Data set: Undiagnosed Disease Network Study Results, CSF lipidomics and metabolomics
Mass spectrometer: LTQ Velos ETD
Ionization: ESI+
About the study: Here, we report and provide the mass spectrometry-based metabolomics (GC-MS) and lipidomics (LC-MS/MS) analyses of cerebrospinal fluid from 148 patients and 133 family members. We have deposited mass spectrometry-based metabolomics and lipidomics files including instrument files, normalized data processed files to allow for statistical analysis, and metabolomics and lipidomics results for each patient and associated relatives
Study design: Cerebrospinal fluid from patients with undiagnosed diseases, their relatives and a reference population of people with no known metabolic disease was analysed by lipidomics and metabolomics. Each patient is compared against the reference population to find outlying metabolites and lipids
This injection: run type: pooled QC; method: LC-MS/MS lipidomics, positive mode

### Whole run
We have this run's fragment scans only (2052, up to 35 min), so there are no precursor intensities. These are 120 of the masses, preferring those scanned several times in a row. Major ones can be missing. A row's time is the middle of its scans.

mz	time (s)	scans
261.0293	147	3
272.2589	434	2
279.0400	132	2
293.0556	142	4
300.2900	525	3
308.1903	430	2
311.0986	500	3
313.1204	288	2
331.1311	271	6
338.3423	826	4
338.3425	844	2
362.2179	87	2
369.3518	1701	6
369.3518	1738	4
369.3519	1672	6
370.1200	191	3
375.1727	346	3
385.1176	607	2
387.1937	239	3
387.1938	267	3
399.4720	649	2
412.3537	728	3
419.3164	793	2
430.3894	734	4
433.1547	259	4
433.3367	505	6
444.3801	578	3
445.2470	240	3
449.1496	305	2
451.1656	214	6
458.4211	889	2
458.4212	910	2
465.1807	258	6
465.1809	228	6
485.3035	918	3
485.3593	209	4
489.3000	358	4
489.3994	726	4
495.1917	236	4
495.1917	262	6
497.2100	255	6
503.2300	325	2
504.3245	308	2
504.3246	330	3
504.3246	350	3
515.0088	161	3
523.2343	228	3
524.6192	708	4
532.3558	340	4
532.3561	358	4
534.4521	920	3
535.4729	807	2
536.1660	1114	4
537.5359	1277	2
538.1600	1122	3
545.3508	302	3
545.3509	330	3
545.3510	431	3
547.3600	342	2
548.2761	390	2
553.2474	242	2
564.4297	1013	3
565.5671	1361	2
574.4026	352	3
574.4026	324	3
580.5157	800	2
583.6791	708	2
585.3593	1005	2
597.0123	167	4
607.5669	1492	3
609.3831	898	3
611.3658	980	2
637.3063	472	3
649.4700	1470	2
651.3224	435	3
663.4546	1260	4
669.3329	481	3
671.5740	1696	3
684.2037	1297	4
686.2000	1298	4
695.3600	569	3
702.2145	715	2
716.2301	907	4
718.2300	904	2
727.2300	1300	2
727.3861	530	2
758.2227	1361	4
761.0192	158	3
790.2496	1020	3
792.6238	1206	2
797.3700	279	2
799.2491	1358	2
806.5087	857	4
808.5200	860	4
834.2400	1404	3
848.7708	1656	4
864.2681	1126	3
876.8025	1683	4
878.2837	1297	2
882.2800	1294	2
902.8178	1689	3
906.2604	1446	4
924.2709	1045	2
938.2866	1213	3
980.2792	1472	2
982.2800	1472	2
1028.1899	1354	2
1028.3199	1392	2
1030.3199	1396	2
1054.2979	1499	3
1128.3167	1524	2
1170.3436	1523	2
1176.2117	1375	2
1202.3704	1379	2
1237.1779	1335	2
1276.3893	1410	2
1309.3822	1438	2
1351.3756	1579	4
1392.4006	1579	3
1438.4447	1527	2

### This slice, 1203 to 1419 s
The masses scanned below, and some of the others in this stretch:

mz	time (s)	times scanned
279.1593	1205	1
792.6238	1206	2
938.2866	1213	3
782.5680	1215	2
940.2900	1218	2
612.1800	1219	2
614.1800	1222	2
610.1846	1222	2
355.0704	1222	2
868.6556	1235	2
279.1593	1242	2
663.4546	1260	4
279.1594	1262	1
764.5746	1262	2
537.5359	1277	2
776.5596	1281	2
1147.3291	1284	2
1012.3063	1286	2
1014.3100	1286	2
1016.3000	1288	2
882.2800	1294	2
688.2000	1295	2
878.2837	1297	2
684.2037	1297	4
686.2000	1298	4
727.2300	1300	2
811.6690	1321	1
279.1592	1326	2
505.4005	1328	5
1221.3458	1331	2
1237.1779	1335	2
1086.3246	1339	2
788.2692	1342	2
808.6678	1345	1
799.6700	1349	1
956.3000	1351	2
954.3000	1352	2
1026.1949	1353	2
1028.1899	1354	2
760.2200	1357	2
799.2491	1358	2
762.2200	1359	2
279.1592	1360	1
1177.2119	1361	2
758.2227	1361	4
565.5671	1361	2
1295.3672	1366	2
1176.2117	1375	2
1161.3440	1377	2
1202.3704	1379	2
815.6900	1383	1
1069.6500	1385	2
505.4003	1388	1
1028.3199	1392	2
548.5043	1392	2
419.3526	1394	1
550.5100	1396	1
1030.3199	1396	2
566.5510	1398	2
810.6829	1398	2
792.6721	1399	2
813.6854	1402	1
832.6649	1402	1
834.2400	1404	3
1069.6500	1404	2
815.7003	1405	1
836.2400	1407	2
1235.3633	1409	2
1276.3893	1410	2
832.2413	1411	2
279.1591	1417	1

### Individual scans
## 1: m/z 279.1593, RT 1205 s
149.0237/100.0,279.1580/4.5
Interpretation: Likely formula C16H22O4 ([M+H]+, ion C16H23O4+). (p = 0.95). Likely class: Benzene and substituted derivatives.
Annotated peaks:
149.0237: C8H5O3+ (C8H18O lost)
279.1580: C16H23O4+ precursor
Chance of each structure for C16H22O4 [M+H]+:
Diisobutyl phthalate, CC(C)COC(=O)c1ccccc1C(=O)OCC(C)C 0.20
Dibutyl phthalate, CCCCOC(=O)c1ccccc1C(=O)OCCCC 0.07
Octyl hydrogen phthalate, CCCCCCCCOC(=O)c1ccccc1C(=O)O 0.06
none of these 0.67

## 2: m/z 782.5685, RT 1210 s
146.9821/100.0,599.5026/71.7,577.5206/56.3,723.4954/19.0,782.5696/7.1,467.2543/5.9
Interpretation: Lipid PC 34:1 (C42H82NO8P, [M+Na]+); chains and positions are not fixed. (p = 0.97).
Annotated peaks:
146.9821: C2H5NaO4P+
467.2543: C23H41NaO6P+
577.5206: C37H69O4+
723.4954: C39H73NaO8P+ (C3H9N lost)
782.5696: C42H82NNaO8P+ precursor

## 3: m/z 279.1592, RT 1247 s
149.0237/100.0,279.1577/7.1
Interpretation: Likely formula C16H22O4 ([M+H]+, ion C16H23O4+). (p = 0.95). Likely class: Benzene and substituted derivatives.
Annotated peaks:
149.0237: C8H5O3+ (C8H18O lost)
279.1577: C16H23O4+ precursor

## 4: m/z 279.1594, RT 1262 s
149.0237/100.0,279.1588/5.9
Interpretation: Likely formula C16H22O4 ([M+H]+, ion C16H23O4+). (p = 0.91). Likely class: Benzene and substituted derivatives.
Annotated peaks:
149.0237: C8H5O3+ (C8H18O lost)
279.1588: C16H23O4+ precursor
Chance of each structure for C16H22O4 [M+H]+:
Dibutyl phthalate, CCCCOC(=O)c1ccccc1C(=O)OCCCC 0.30
Diisobutyl phthalate, CC(C)COC(=O)c1ccccc1C(=O)OCC(C)C 0.08
Octyl hydrogen phthalate, CCCCCCCCOC(=O)c1ccccc1C(=O)O 0.06
none of these 0.56

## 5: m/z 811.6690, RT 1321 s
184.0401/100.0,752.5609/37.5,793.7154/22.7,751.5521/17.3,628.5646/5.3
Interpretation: Likely formula C47H91N2O6P ([M+H]+, ion C47H92N2O6P+). (p = 0.78). Likely class: Sphingolipids. This scan alone may not settle the call.
Annotated peaks:
184.0401: C11H6NO2+

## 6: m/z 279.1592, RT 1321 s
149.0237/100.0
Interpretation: Likely formula C16H22O4 ([M+H]+, ion C16H23O4+). (p = 0.77).
Annotated peaks:
149.0237: C8H5O3+ (C8H18O lost)
Chance of each structure for C16H22O4 [M+H]+:
Dibutyl phthalate, CCCCOC(=O)c1ccccc1C(=O)OCCCC 0.27
Diisobutyl phthalate, CC(C)COC(=O)c1ccccc1C(=O)OCC(C)C 0.07
Octyl hydrogen phthalate, CCCCCCCCOC(=O)c1ccccc1C(=O)O 0.07
none of these 0.59

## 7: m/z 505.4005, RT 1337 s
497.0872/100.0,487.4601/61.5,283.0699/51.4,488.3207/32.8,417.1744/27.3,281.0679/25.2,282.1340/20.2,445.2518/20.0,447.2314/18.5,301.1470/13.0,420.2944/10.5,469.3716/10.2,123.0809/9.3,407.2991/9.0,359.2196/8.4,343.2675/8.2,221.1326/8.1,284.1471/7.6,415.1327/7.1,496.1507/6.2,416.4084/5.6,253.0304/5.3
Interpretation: Ion formula probably C30H53N2O4+. This scan alone may not settle the call.

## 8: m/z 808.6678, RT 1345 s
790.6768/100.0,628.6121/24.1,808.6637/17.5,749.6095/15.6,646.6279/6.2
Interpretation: Ion formula probably C48H90NO8+. Some main peaks are unassigned, so the spectrum may be mixed.

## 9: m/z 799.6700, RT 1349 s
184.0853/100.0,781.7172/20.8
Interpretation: A weak lead: SM 41:2;O2, C46H92N2O6P, [M]+. This scan alone may not settle the call. (p = 0.50)

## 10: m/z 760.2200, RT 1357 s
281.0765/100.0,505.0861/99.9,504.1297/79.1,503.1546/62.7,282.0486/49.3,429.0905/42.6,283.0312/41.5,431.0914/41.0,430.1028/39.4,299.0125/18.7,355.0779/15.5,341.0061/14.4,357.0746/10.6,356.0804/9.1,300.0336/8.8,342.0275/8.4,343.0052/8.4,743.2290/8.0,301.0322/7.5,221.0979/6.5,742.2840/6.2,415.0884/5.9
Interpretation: Likely siloxane background ion. This scan alone may not settle the call. (p = 0.93)

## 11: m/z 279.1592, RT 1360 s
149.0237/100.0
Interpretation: Likely formula C16H22O4 ([M+H]+, ion C16H23O4+). (p = 0.77). Likely class: Benzene and substituted derivatives.
Annotated peaks:
149.0237: C8H5O3+ (C8H18O lost)
Chance of each structure for C16H22O4 [M+H]+:
Dibutyl phthalate, CCCCOC(=O)c1ccccc1C(=O)OCCCC 0.27
Diisobutyl phthalate, CC(C)COC(=O)c1ccccc1C(=O)OCC(C)C 0.06
Octyl hydrogen phthalate, CCCCCCCCOC(=O)c1ccccc1C(=O)O 0.06
none of these 0.61

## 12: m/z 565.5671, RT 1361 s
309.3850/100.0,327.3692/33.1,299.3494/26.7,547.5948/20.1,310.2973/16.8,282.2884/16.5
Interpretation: Ion formula probably C36H73N2O2+. This scan alone may not settle the call. Some main peaks are unassigned, so the spectrum may be mixed.

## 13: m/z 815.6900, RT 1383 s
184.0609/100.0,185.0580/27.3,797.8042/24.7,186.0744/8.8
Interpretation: Ion formula probably C47H94N2O6P+. The selected precursor is its M+2 isotope peak.

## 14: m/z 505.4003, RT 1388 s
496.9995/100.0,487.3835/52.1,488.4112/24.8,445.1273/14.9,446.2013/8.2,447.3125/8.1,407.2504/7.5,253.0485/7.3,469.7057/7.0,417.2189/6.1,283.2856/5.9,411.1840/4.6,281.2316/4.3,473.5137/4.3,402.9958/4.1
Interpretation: Ion formula probably C30H53N2O4+. This scan alone may not settle the call.

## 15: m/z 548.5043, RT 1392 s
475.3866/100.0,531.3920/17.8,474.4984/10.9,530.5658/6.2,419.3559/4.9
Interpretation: Ion formula C35H66NO3+; adduct and structure open. This scan alone may not settle the call. Some main peaks are unassigned, so the spectrum may be mixed.

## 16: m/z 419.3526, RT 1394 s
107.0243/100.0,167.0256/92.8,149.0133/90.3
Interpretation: Ion formula probably C27H47O3+. This scan alone may not settle the call. Some main peaks are unassigned, so the spectrum may be mixed.

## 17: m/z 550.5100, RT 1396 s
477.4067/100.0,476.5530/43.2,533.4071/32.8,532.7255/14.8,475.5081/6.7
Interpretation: Ion formula probably C35H66NO3+. The selected precursor is its M+2 isotope peak.

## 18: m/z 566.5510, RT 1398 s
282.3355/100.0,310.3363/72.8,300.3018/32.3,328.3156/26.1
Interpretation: Ion formula probably C36H72NO3+. This scan alone may not settle the call. Some main peaks are unassigned, so the spectrum may be mixed.

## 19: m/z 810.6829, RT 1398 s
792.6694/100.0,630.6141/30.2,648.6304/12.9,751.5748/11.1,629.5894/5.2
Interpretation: Ion formula C48H92NO8+; adduct and structure open.

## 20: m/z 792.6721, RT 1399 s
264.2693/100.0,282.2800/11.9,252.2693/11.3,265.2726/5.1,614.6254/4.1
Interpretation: Probably HexCer 42:2;O2, C48H91NO8, as [M+H-H2O]+. (p = 0.73).
Annotated peaks:
252.2693: C17H34N+
264.2693: C18H34N+
282.2800: C18H36NO+
614.6254: C42H80NO+ (C6H10O6 lost)

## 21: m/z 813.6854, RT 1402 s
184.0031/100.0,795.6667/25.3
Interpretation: Ion formula probably C47H94N2O6P+. This scan alone may not settle the call.

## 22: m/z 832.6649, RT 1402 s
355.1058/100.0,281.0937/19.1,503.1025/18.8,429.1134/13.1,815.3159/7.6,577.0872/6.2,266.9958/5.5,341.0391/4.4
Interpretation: Ion formula C48H91NNaO8+; adduct and structure open. This ion alone may not settle the call.

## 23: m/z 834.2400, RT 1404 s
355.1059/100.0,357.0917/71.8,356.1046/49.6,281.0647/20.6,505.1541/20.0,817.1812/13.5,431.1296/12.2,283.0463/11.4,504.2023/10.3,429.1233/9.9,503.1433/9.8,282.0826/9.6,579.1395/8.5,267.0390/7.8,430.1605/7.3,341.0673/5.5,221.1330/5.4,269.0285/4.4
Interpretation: Likely siloxane background ion. This scan alone may not settle the call. (p = 0.93)

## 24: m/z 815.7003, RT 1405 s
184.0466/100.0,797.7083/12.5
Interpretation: Ion formula probably C47H96N2O6P+.

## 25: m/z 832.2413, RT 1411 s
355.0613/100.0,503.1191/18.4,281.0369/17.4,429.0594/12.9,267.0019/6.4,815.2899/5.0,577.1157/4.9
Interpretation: Likely siloxane background ion. This scan alone may not settle the call. (p = 0.93)

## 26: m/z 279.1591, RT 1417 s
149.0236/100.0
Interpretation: Likely formula C16H22O4 ([M+H]+, ion C16H23O4+). (p = 0.88). Likely class: Benzene and substituted derivatives.
Annotated peaks:
149.0236: C8H5O3+ (C8H18O lost)

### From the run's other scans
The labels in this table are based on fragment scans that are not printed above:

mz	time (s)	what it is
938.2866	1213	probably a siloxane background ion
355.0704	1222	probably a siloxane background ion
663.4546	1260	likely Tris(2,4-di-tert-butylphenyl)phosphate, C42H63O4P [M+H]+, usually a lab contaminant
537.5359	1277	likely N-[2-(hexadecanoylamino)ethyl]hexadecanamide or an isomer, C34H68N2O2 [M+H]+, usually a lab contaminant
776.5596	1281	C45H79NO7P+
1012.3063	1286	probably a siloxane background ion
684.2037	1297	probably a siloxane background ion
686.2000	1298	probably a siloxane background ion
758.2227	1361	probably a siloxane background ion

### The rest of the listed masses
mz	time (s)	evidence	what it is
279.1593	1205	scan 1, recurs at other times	probably C16H22O4 [M+H]+ (perhaps background, or a peak's tail)
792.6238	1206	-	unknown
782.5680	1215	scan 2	PC 34:1, C42H82NO8P [M+Na]+
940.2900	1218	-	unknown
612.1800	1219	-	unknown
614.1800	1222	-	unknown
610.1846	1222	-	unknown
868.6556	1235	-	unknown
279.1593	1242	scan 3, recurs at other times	probably C16H22O4 [M+H]+ (perhaps background, or a peak's tail)
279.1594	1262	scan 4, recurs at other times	probably C16H22O4 [M+H]+ (perhaps background, or a peak's tail)
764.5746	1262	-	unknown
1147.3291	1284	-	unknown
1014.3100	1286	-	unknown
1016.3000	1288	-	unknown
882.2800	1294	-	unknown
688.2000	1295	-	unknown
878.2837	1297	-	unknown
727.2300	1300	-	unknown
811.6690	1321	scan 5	probably C47H91N2O6P [M+H]+
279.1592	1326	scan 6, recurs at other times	probably C16H22O4 [M+H]+ (perhaps background, or a peak's tail)
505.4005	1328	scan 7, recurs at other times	tentatively C30H53N2O4+ (perhaps background, or a peak's tail)
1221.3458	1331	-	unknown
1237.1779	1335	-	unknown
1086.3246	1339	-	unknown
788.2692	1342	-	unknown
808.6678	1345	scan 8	tentatively C48H90NO8+ (the spectrum may be mixed)
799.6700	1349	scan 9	tentatively SM 41:2;O2, C46H92N2O6P [M]+
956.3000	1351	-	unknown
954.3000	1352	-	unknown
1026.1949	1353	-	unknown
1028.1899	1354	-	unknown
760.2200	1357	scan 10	probably a siloxane background ion
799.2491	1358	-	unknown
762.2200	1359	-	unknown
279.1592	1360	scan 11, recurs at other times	probably C16H22O4 [M+H]+ (perhaps background, or a peak's tail)
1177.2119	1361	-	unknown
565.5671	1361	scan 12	tentatively C36H73N2O2+ (the spectrum may be mixed)
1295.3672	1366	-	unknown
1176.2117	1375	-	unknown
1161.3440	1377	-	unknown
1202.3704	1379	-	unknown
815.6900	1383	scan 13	perhaps an isotope peak of C47H94N2O6P+
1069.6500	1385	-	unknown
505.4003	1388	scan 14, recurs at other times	tentatively C30H53N2O4+ (perhaps background, or a peak's tail)
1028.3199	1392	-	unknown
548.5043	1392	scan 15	probably C35H66NO3+ (the spectrum may be mixed)
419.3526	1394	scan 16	tentatively C27H47O3+ (the spectrum may be mixed)
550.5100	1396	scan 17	perhaps an isotope peak of C35H66NO3+
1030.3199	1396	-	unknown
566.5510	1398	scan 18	tentatively C36H72NO3+ (the spectrum may be mixed)
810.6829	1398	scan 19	probably C48H92NO8+
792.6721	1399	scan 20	likely HexCer 42:2;O2, C48H91NO8 [M+H-H2O]+
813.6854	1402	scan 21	tentatively C47H94N2O6P+
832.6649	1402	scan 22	probably C48H91NNaO8+
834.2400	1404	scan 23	probably a siloxane background ion
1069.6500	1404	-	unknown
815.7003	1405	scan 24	tentatively C47H96N2O6P+
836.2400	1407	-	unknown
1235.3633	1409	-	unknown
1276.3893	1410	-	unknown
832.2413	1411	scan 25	probably a siloxane background ion
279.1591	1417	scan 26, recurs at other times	probably C16H22O4 [M+H]+ (perhaps background, or a peak's tail)